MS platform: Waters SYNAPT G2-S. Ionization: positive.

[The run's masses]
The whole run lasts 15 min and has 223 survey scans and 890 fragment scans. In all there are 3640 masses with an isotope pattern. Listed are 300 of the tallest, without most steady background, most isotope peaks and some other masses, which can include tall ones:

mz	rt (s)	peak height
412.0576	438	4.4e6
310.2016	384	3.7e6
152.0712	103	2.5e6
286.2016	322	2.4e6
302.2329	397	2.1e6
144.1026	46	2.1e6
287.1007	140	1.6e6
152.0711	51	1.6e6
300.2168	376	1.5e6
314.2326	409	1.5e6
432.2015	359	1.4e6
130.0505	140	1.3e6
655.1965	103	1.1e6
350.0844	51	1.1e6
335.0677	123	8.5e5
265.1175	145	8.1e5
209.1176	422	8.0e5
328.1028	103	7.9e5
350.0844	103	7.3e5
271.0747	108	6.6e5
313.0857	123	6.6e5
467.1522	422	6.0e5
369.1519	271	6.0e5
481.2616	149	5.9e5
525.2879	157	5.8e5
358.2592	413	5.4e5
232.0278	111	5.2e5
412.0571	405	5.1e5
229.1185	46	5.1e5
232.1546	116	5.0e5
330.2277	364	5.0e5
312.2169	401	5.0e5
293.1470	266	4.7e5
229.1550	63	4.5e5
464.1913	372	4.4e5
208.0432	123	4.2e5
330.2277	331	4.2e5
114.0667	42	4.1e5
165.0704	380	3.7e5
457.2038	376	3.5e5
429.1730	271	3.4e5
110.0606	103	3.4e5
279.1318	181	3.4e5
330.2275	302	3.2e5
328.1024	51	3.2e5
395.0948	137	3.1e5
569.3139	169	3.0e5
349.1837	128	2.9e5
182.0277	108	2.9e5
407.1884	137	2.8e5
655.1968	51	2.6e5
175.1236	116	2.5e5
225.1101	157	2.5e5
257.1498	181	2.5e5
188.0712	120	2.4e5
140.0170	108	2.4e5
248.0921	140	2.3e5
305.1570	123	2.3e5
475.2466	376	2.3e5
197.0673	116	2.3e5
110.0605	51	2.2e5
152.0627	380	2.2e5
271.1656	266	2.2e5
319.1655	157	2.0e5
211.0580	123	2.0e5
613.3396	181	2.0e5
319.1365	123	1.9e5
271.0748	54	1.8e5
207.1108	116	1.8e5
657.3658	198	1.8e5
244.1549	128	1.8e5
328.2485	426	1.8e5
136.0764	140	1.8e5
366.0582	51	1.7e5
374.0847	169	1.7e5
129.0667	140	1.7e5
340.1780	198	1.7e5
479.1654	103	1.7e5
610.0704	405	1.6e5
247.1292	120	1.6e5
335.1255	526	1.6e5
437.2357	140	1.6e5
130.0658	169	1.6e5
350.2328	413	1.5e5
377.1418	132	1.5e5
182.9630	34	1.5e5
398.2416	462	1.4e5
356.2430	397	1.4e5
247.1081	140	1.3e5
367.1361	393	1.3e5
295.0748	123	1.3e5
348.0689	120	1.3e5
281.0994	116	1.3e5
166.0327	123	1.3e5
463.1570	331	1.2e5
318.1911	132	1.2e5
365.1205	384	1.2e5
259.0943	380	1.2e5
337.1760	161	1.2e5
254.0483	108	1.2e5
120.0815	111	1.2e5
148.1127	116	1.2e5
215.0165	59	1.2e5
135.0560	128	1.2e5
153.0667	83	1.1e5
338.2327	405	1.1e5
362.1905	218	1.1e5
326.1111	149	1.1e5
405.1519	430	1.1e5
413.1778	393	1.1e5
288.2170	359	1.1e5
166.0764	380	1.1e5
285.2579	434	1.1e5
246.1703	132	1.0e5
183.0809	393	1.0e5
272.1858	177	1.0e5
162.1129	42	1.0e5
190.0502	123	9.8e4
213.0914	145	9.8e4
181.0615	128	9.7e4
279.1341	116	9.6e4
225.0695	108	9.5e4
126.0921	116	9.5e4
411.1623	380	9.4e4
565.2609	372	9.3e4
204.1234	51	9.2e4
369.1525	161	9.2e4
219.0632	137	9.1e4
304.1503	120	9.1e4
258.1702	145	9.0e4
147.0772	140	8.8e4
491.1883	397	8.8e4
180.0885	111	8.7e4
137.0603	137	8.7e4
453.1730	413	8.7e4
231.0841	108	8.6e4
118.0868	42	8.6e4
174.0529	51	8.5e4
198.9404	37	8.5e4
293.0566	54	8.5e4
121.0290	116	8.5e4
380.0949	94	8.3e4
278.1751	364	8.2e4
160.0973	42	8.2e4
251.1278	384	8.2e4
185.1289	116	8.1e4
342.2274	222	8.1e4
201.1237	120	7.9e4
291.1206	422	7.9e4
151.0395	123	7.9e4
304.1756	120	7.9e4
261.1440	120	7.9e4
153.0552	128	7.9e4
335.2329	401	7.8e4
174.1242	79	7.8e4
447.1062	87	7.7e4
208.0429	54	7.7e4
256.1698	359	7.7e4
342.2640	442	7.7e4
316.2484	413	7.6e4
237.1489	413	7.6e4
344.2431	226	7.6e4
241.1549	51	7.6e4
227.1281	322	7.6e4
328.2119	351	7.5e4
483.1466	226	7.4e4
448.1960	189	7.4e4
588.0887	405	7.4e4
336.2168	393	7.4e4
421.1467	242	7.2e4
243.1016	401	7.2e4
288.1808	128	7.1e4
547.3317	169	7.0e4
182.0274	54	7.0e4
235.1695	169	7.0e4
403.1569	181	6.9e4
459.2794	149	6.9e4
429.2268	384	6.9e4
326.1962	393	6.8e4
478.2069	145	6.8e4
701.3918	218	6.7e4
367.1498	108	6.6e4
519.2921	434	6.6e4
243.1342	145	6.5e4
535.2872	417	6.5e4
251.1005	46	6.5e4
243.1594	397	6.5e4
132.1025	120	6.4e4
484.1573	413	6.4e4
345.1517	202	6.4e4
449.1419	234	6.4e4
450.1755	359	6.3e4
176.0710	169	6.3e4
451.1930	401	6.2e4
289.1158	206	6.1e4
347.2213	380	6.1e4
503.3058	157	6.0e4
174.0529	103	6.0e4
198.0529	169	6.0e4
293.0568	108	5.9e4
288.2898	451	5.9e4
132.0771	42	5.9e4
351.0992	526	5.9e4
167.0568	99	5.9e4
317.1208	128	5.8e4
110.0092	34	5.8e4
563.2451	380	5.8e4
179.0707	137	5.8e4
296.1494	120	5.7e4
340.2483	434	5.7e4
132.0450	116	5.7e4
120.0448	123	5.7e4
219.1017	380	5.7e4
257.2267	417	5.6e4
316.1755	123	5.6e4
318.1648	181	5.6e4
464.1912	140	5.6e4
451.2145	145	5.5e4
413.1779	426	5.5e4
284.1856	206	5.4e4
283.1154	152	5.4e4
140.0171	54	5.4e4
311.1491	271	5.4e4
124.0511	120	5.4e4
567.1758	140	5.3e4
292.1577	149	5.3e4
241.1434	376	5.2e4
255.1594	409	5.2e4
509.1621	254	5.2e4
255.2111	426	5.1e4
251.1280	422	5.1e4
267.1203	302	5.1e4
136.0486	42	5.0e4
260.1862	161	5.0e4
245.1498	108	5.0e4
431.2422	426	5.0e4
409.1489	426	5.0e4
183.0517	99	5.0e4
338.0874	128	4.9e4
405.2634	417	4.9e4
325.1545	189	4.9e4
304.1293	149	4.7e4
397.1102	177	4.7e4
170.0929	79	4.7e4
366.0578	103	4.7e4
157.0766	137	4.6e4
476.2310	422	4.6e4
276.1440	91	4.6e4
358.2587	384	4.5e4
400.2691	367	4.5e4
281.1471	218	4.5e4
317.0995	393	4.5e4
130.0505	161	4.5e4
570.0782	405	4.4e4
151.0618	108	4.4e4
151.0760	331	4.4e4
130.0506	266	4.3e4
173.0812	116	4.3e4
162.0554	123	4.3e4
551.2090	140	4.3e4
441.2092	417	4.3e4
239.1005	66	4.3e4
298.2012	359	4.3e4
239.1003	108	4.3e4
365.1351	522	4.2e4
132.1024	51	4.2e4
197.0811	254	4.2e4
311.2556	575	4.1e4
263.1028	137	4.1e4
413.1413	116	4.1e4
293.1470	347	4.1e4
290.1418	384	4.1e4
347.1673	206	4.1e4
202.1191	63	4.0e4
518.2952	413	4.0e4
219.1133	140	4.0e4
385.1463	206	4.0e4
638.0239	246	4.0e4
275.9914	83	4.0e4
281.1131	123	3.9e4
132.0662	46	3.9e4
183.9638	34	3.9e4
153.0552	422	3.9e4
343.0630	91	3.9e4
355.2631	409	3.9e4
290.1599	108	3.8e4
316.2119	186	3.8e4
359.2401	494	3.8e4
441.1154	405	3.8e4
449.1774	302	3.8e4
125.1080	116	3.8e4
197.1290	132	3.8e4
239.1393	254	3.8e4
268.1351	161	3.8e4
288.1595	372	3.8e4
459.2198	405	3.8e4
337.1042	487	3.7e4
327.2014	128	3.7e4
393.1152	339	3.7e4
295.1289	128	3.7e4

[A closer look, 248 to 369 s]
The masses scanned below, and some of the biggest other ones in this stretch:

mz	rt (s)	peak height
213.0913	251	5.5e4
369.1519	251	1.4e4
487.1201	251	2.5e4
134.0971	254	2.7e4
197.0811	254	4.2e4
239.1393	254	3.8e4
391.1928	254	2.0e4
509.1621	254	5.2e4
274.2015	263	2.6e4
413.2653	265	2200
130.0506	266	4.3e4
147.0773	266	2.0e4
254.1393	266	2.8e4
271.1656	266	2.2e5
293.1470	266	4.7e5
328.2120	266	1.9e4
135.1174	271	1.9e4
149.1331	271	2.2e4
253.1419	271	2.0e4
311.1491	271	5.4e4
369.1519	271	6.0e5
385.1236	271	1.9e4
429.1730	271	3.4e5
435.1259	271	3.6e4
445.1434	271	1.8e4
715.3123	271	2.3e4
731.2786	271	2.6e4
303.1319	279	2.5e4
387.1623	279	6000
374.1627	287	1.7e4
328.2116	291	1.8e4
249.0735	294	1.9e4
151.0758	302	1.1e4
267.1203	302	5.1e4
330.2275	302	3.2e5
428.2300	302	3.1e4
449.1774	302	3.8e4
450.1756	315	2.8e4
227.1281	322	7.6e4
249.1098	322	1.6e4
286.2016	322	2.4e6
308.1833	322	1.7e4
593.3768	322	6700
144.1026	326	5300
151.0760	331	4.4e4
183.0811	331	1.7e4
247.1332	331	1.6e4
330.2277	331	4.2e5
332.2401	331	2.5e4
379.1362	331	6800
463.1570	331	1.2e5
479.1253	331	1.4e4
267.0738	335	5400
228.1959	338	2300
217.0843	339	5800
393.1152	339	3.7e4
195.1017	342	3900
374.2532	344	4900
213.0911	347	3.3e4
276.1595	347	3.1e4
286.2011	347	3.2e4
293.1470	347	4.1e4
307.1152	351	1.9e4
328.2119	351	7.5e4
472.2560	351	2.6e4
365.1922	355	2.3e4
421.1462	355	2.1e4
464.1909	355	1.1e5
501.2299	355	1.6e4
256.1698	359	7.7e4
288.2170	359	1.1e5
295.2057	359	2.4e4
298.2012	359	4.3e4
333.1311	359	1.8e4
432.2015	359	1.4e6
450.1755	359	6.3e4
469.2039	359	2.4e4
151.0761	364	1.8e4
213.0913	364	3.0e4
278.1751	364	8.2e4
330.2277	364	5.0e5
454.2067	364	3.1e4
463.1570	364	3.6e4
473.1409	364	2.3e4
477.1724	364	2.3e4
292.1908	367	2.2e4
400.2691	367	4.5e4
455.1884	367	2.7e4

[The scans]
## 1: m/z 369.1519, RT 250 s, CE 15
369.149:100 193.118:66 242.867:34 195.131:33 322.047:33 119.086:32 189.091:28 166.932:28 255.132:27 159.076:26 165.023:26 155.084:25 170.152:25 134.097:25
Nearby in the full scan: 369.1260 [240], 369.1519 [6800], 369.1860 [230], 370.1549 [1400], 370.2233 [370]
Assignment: Tentative composition C16H26NaO8+. This scan alone may not settle the call. Some main peaks are unassigned, so the spectrum may be mixed.

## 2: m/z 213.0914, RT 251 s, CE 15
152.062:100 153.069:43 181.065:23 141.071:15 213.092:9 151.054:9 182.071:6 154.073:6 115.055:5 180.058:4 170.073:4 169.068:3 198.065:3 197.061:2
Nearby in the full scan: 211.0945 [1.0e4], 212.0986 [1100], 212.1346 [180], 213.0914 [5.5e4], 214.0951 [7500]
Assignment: The ion is C14H13O2+. Confidence 1.00. Likely class: Phenols.
Peaks: 115.055 C9H7+ (loss of C5H6O2) | 141.071 C11H9+ (loss of C3H4O2) | 151.054 C12H7+ (loss of C2H6O2) | 153.069 C12H9+ (loss of C2H4O2) | 181.065 C13H9O+ (loss of CH4O) | 213.092 C14H13O2+ precursor

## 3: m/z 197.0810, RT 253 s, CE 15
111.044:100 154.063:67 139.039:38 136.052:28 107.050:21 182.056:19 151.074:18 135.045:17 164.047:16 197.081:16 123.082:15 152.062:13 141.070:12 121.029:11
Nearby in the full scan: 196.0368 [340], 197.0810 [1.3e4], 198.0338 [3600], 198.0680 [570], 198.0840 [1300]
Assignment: The ion is C10H13O4+. Confidence 1.00.
Peaks: 107.050 C7H7O+ (loss of C3H6O3) | 111.044 C6H7O2+ (loss of C4H6O2) | 121.029 C7H5O2+ (loss of C3H8O2) | 123.082 C8H11O+ (loss of C2H2O3) | 135.045 C8H7O2+ (loss of C2H6O2) | 139.039 C7H7O3+ (loss of C3H6O) | 151.074 C9H11O2+ (loss of CH2O2) | 197.081 C10H13O4+ precursor

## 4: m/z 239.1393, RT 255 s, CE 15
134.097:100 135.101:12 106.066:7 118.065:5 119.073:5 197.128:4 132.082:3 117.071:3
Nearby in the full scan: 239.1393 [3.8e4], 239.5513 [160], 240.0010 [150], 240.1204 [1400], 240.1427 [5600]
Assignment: Likely formula C12H18N2O3 ([M+H]+, ion C12H19N2O3+). Confidence 0.97. Likely class: Carboxylic acids and derivatives.
Peaks: 106.066 C7H8N+ (loss of C5H11NO3) | 118.065 C8H8N+ (loss of C4H11NO3) | 134.097 C9H12N+ (loss of C3H7NO3) | 197.128 C10H17N2O2+ (loss of C2H2O)
Ranked candidates for C12H18N2O3 [M+H]+: CC(=O)NC(CCCCn1cccc1)C(=O)O (in silico) (0.21) | not listed (0.79)

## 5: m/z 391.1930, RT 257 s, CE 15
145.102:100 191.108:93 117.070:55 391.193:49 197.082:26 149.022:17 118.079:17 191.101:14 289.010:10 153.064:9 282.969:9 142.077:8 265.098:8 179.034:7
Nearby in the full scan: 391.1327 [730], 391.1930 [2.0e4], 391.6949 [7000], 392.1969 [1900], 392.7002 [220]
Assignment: By mass alone: 145.102 C11H13+, 117.070 C9H9+. Formula: undetermined. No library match.

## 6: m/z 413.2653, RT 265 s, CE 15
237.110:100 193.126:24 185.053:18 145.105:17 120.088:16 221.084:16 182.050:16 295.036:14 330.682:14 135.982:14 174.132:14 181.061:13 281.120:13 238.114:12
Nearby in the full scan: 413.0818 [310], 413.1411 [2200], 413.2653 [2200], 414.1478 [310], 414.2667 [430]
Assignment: Formula: undetermined. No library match. The spectrum may be mixed.

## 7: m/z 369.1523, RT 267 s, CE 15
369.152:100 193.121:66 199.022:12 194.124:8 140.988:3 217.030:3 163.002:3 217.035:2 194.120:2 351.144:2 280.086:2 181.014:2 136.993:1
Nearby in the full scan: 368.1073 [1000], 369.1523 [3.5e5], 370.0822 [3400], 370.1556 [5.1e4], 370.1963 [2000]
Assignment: Likely formula C16H26O8 ([M+Na]+, ion C16H26NaO8+). Confidence 0.92.
Peaks: 193.121 C10H18NaO2+ (loss of C6H8O6) | 199.022 C6H8NaO6+ (loss of C10H18O2) | 217.030 C6H10NaO7+ (loss of C10H16O) | 369.152 C16H26NaO8+ precursor

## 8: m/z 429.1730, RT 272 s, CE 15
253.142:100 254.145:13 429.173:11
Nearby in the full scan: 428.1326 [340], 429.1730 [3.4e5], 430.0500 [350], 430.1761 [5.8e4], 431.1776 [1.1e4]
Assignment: The ion is C18H30NaO10+. Confidence 0.98.
Peaks: 253.142 C12H22NaO4+ (loss of C6H8O6) | 429.173 C18H30NaO10+ precursor

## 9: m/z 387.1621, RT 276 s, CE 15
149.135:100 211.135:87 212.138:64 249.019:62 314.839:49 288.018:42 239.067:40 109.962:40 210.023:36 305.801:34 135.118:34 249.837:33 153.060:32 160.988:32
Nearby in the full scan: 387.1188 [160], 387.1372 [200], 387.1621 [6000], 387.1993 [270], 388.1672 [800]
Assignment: The ion is C16H28NaO9+. Another ion of the same compound would help confirm this. Some main peaks are unassigned, so the spectrum may be mixed.

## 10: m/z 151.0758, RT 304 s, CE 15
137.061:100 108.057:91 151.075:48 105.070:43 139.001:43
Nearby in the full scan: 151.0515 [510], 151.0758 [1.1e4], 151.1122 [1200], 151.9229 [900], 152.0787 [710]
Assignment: The ion is C9H11O2+. Confidence 0.96.
Peaks: 105.070 C8H9+ (loss of CH2O2) | 137.061 C8H9O2+ (loss of CH2) | 151.075 C9H11O2+ precursor
Ranked candidates for C9H10O2 [M+H]+: CC1=CC(=O)C(C)=C(C)C1=O (0.33) | 3,5-di(ethylidene)cyclopentane-1,2-dione, CC=C1CC(=CC)C(=O)C1=O (0.06) | 6-ethylcyclohepta-3,5-diene-1,2-dione, CCC1=CC=CC(=O)C(=O)C1 (0.05) | not listed (0.56)

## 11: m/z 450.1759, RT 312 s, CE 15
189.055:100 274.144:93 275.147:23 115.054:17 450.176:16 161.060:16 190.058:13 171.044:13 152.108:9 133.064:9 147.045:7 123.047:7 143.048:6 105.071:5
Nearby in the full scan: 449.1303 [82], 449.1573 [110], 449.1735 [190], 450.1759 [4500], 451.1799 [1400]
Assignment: Likely formula C22H27NO9 ([M+H]+, ion C22H28NO9+). Confidence 0.97. Likely class: Organooxygen compounds.
Peaks: 105.071 C8H9+ | 115.054 C9H7+ | 133.064 C9H9O+ | 143.048 C10H7O+ | 147.045 C9H7O2+ | 152.108 C9H14NO+ | 161.060 C10H9O2+ | 171.044 C11H7O2+ | 189.055 C11H9O3+ | 274.144 C16H20NO3+ (loss of C6H8O6) | 450.176 C22H28NO9+ precursor
Ranked candidates for C22H27NO9 [M+H]+: O=C(O)C1OC(Oc2cc(C=CC=CC(=O)N3CCCCC3)ccc2O)C(O)C(O)C1O (0.17) | O=C(O)C1OC(Oc2ccc(C=CC=CC(=O)N3CCCCC3)cc2O)C(O)C(O)C1O (in silico) (0.06) | not listed (0.77)

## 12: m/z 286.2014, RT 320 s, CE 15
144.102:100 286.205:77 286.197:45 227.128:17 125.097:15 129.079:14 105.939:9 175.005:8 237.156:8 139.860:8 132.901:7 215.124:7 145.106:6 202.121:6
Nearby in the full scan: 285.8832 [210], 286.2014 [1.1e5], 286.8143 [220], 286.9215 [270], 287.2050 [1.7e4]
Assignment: Tentative composition C15H28NO4+. Confidence 0.83.
Peaks: 125.097 C8H13O+ (loss of C7H15NO3) | 144.102 C7H14NO2+ (loss of C8H14O2) | 202.121 C13H16NO+ | 227.128 C12H19O4+ (loss of C3H9N) | 286.205 C15H28NO4+ precursor

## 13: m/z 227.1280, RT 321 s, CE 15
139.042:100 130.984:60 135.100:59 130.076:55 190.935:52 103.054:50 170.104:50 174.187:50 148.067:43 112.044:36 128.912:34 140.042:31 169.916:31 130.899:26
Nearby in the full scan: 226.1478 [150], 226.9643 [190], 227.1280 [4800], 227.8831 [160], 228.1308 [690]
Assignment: Elutes with scan 12, whose fragments include this mass, so it may be a piece formed before the scan. Without that clue: Tentative composition C12H19O4+. May be an in-source fragment. Some main peaks are unassigned, so the spectrum may be mixed.

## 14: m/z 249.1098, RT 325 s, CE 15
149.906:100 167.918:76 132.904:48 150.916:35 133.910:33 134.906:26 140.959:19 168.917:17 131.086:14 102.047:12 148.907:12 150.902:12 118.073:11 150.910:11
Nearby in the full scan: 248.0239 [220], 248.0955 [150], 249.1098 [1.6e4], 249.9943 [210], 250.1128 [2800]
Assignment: Formula: undetermined. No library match.

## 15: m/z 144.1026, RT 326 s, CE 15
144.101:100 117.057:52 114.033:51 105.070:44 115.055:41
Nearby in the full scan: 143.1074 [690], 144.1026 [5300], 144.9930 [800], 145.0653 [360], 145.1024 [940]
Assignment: Tentative composition C7H14NO2+. Some main peaks are unassigned, so the spectrum may be mixed.

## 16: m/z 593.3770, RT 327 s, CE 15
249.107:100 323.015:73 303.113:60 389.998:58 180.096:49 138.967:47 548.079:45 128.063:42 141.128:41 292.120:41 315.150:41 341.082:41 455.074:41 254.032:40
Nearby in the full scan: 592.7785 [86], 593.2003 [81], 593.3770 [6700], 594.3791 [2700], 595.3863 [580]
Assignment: The ion is C30H54N2NaO8+. Another ion of the same compound would help confirm this.

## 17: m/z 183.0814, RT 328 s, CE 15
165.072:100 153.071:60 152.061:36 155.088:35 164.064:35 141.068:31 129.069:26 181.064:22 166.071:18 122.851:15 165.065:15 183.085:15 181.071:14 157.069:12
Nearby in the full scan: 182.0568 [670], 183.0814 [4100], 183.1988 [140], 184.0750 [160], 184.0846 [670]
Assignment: Tentative composition C13H11O+.

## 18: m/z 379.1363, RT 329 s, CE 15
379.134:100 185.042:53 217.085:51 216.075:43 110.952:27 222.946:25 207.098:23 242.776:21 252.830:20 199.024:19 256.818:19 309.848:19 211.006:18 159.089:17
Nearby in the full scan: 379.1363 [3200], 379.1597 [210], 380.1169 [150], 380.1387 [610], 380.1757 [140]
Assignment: Tentative composition C17H24NaO8+.

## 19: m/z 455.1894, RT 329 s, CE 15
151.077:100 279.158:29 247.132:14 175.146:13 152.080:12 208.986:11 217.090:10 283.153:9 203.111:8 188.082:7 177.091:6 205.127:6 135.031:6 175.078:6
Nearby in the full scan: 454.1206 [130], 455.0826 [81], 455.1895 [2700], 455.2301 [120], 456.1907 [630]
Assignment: Tentative composition C20H32NaO10+. Another ion of the same compound would help confirm this. Confidence 0.63.
Peaks: 151.077 C9H11O2+ | 177.091 C11H13O2+

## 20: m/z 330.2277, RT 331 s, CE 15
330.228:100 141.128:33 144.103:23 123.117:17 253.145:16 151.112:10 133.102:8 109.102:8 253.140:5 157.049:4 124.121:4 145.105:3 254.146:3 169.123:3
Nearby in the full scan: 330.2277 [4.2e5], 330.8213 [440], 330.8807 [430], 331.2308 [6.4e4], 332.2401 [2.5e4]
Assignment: Tentative composition C17H32NO5+. Confidence 0.83. Likely class: Fatty Acyls.
Peaks: 109.102 C8H13+ | 123.117 C9H15+ | 133.102 C10H13+ | 141.128 C9H17O+ (loss of C8H15NO4) | 144.103 C7H14NO2+ (loss of C10H18O3) | 151.112 C10H15O+ (loss of C7H17NO4) | 157.049 C7H9O4+ (loss of C10H23NO) | 169.123 C10H17O2+ (loss of C7H15NO3) | 253.145 C14H21O4+ | 330.228 C17H32NO5+ precursor

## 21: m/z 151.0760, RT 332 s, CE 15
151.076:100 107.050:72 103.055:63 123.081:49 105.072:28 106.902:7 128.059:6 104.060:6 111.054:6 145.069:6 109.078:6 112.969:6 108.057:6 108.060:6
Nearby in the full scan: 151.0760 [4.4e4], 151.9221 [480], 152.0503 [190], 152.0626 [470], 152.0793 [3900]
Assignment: Likely formula C9H10O2 ([M+H]+, ion C9H11O2+). This scan alone may not settle the call. Confidence 0.87.
Peaks: 103.055 C8H7+ (loss of CH4O2) | 107.050 C7H7O+ (loss of C2H4O) | 123.081 C8H11O+ (loss of CO) | 151.076 C9H11O2+ precursor

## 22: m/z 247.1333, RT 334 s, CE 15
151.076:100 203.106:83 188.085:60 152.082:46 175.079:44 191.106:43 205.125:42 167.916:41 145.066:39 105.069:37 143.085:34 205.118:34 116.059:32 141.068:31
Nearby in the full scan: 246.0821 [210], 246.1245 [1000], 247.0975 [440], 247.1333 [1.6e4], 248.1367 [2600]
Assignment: The ion is C15H19O3+.

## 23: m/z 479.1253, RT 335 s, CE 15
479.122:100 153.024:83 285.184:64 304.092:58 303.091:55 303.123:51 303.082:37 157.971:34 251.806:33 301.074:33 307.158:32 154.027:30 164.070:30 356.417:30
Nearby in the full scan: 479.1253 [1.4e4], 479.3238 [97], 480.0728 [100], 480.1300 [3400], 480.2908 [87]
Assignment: Losses from the precursor: C6H8O6 to 303.091. Formula: undetermined. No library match.

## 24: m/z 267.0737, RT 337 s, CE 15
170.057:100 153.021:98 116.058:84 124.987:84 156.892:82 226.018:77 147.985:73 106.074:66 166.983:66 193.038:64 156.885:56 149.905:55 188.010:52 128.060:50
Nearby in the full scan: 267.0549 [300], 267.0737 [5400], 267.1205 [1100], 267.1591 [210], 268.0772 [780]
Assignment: Tentative composition C13H12N2NaO3+. This scan alone may not settle the call. Some main peaks are unassigned, so the spectrum may be mixed.

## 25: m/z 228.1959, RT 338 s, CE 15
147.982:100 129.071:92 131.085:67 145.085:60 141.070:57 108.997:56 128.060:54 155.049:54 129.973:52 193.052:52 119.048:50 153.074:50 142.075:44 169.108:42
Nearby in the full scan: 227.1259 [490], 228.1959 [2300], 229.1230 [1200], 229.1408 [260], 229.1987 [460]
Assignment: Tentative composition C13H26NO2+. Some main peaks are unassigned, so the spectrum may be mixed.

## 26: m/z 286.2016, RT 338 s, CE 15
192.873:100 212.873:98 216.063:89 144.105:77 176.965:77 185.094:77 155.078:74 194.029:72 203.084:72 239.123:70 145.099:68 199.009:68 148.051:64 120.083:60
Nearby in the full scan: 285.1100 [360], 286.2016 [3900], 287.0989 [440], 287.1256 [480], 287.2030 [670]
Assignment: Tentative composition C15H28NO4+. This scan alone may not settle the call. Some main peaks are unassigned, so the spectrum may be mixed.

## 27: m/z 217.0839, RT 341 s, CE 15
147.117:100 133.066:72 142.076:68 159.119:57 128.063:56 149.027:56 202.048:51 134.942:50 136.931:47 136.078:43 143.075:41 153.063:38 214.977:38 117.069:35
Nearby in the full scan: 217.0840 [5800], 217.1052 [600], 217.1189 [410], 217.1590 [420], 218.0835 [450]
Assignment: Tentative composition C11H14NaO3+. Another ion of the same compound would help confirm this. Some main peaks are unassigned, so the spectrum may be mixed.

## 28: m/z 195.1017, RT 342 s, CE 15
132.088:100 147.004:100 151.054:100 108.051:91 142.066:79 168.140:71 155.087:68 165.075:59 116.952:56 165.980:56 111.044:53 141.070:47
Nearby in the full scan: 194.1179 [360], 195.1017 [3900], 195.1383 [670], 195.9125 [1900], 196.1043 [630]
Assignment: The ion is C11H15O3+. This scan alone may not settle the call. Some main peaks are unassigned, so the spectrum may be mixed.

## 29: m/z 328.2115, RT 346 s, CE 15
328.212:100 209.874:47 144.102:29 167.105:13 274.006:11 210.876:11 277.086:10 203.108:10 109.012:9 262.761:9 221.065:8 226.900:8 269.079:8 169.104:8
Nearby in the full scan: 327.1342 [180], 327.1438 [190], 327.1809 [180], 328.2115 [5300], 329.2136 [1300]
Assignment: Tentative composition C17H30NO5+. Another ion of the same compound would help confirm this.

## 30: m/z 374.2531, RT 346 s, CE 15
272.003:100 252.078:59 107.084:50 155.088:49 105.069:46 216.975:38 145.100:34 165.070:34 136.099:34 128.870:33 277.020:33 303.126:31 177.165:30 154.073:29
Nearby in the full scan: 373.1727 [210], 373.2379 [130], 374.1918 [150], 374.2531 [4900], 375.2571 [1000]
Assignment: Tentative composition C19H36NO6+. This scan alone may not settle the call. Some main peaks are unassigned, so the spectrum may be mixed.

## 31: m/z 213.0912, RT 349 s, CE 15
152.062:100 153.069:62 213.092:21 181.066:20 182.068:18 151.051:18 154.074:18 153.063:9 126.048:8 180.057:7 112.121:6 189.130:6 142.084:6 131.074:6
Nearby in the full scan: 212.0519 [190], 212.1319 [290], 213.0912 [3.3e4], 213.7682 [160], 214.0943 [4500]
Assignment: The ion is C14H13O2+. This scan alone may not settle the call. Confidence 0.97.
Peaks: 153.069 C12H9+ (loss of C2H4O2) | 181.066 C13H9O+ (loss of CH4O) | 213.092 C14H13O2+ precursor

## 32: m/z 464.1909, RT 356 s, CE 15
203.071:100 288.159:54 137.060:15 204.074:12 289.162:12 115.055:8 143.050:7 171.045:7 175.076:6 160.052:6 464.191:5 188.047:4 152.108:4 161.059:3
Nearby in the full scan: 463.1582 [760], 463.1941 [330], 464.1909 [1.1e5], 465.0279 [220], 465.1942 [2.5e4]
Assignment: Likely formula C23H29NO9 ([M+H]+, ion C23H30NO9+). Confidence 0.95. Likely class: Organooxygen compounds.
Peaks: 115.055 C9H7+ | 137.060 C8H9O2+ | 143.050 C10H7O+ | 171.045 C11H7O2+ | 175.076 C11H11O2+ | 203.071 C12H11O3+ | 288.159 C17H22NO3+ (loss of C6H8O6) | 464.191 C23H30NO9+ precursor
Ranked candidates for C23H29NO9 [M+H]+: COc1cc(C=CC=CC(=O)N2CCCCC2)ccc1OC1OC(C(=O)O)C(O)C(O)C1O (in silico) (0.21) | COc1ccc(C=CC=CC(=O)N2CCCCC2)cc1OC1OC(C(=O)O)C(O)C(O)C1O (in silico) (0.03) | not listed (0.76)

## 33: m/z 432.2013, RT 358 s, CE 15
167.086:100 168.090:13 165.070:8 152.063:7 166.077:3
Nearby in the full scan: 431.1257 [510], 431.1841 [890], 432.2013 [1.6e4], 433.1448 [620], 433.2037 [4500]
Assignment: C23H30NO7, seen as [M]+. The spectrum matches Diphenhydramine N-glucuronide, C[N+](C)(CCOC(c1ccccc1)c1ccccc1)C1OC(C(=O)O)C(O)C(O)C1O (MSI level 2). (Organic oxygen compounds / Organooxygen compounds).
Peaks: 165.070 C13H9+ | 167.086 C13H11+

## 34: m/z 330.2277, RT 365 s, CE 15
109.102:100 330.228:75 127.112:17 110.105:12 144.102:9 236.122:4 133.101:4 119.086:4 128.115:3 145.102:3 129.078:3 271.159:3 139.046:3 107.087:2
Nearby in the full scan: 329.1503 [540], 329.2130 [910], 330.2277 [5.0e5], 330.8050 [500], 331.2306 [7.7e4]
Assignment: The ion is C17H32NO5+. Confidence 0.91.
Peaks: 109.102 C8H13+ | 127.112 C8H15O+ | 133.101 C10H13+ | 144.102 C7H14NO2+ (loss of C10H18O3) | 330.228 C17H32NO5+ precursor

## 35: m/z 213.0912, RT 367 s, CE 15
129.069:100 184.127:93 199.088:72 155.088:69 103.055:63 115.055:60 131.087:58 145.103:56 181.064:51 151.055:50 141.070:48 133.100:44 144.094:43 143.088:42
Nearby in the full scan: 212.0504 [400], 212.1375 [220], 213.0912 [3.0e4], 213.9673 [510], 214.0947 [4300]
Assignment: Tentative composition C14H13O2+. Some main peaks are unassigned, so the spectrum may be mixed.

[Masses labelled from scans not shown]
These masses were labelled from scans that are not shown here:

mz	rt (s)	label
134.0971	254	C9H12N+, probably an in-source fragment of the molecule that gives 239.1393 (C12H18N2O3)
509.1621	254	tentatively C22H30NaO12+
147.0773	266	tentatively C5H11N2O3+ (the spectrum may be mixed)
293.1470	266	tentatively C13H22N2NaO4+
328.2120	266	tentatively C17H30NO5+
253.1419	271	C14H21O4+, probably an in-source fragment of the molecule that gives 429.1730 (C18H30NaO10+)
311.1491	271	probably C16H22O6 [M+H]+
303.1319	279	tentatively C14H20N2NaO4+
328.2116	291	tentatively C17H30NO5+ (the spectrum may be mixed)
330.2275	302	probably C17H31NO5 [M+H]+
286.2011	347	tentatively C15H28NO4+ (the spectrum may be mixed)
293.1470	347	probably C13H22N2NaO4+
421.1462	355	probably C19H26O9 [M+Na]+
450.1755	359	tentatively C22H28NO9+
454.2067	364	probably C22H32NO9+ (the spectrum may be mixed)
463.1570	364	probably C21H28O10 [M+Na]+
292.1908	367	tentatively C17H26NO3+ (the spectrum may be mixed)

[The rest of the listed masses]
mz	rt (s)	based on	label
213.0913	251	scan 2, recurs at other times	C14H13O2+ (perhaps background, or a peak's tail)
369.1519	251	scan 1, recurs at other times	tentatively C16H26NaO8+ (the spectrum may be mixed) (perhaps background, or a peak's tail)
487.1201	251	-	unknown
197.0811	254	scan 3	C10H13O4+
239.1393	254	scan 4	probably C12H18N2O3 [M+H]+
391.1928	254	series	probably a PEG-type polymer or detergent, one of a series 44.026 Da apart in neutral mass
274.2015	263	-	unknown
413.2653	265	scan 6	unknown
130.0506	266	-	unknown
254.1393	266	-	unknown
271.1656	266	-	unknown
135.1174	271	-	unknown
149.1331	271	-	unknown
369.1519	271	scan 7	probably C16H26O8 [M+Na]+
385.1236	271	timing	probably [M+K]+ of the molecule that gives 369.1519 (C16H26O8)
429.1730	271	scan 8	C18H30NaO10+
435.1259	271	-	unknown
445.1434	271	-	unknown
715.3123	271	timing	probably [2M+Na]+ of the molecule that gives 369.1519 (C16H26O8)
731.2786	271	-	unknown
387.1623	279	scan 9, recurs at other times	probably C16H28NaO9+ (the spectrum may be mixed) (perhaps background, or a peak's tail)
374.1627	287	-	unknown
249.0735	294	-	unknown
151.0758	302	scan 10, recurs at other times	C9H11O2+ (perhaps background, or a peak's tail)
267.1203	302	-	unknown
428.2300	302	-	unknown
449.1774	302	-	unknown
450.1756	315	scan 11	probably C22H27NO9 [M+H]+
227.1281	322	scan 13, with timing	C12H19O4+, probably an in-source fragment of the molecule that gives 286.2016 (tentatively C15H28NO4+)
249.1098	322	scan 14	unknown
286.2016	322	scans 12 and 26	tentatively C15H28NO4+
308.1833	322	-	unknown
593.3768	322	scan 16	probably C30H54N2NaO8+
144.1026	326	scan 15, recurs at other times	tentatively C7H14NO2+ (the spectrum may be mixed) (perhaps background, or a peak's tail)
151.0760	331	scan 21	probably C9H10O2 [M+H]+
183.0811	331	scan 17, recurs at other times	tentatively C13H11O+ (perhaps background, or a peak's tail)
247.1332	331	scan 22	probably C15H19O3+
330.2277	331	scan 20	tentatively C17H32NO5+
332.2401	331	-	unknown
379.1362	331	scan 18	tentatively C17H24NaO8+
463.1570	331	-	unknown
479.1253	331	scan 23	unknown
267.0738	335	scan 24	tentatively C13H12N2NaO3+ (the spectrum may be mixed)
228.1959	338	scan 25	tentatively C13H26NO2+ (the spectrum may be mixed)
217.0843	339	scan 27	tentatively C11H14NaO3+ (the spectrum may be mixed)
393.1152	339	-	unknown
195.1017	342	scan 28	probably C11H15O3+ (the spectrum may be mixed)
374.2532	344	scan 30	tentatively C19H36NO6+ (the spectrum may be mixed)
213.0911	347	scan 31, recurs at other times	probably C14H13O2+ (perhaps background, or a peak's tail)
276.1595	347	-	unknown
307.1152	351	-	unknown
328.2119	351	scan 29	tentatively C17H30NO5+
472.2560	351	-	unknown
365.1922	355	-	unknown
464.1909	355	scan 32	probably C23H29NO9 [M+H]+
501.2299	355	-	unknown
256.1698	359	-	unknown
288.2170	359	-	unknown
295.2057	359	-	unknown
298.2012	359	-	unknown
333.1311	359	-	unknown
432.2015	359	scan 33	putatively Diphenhydramine N-glucuronide, C23H30NO7 [M]+
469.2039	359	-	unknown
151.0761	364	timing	probably an in-source fragment of the molecule that gives 455.1884 (tentatively C20H32NaO10+)
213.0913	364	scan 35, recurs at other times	tentatively C14H13O2+ (the spectrum may be mixed) (perhaps background, or a peak's tail)
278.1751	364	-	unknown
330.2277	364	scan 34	C17H32NO5+
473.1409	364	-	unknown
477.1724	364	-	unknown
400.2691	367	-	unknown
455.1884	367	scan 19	tentatively C20H32NaO10+

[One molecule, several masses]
- At 254 s, 2 masses probably come from one molecule, C12H18N2O3: 239.1393 [M+H]+ and 134.0971 fragment.
- At 271 s, 3 masses probably come from one molecule, C16H26O8: 369.1519 [M+Na]+, 385.1236 [M+K]+ and 715.3123 [2M+Na]+.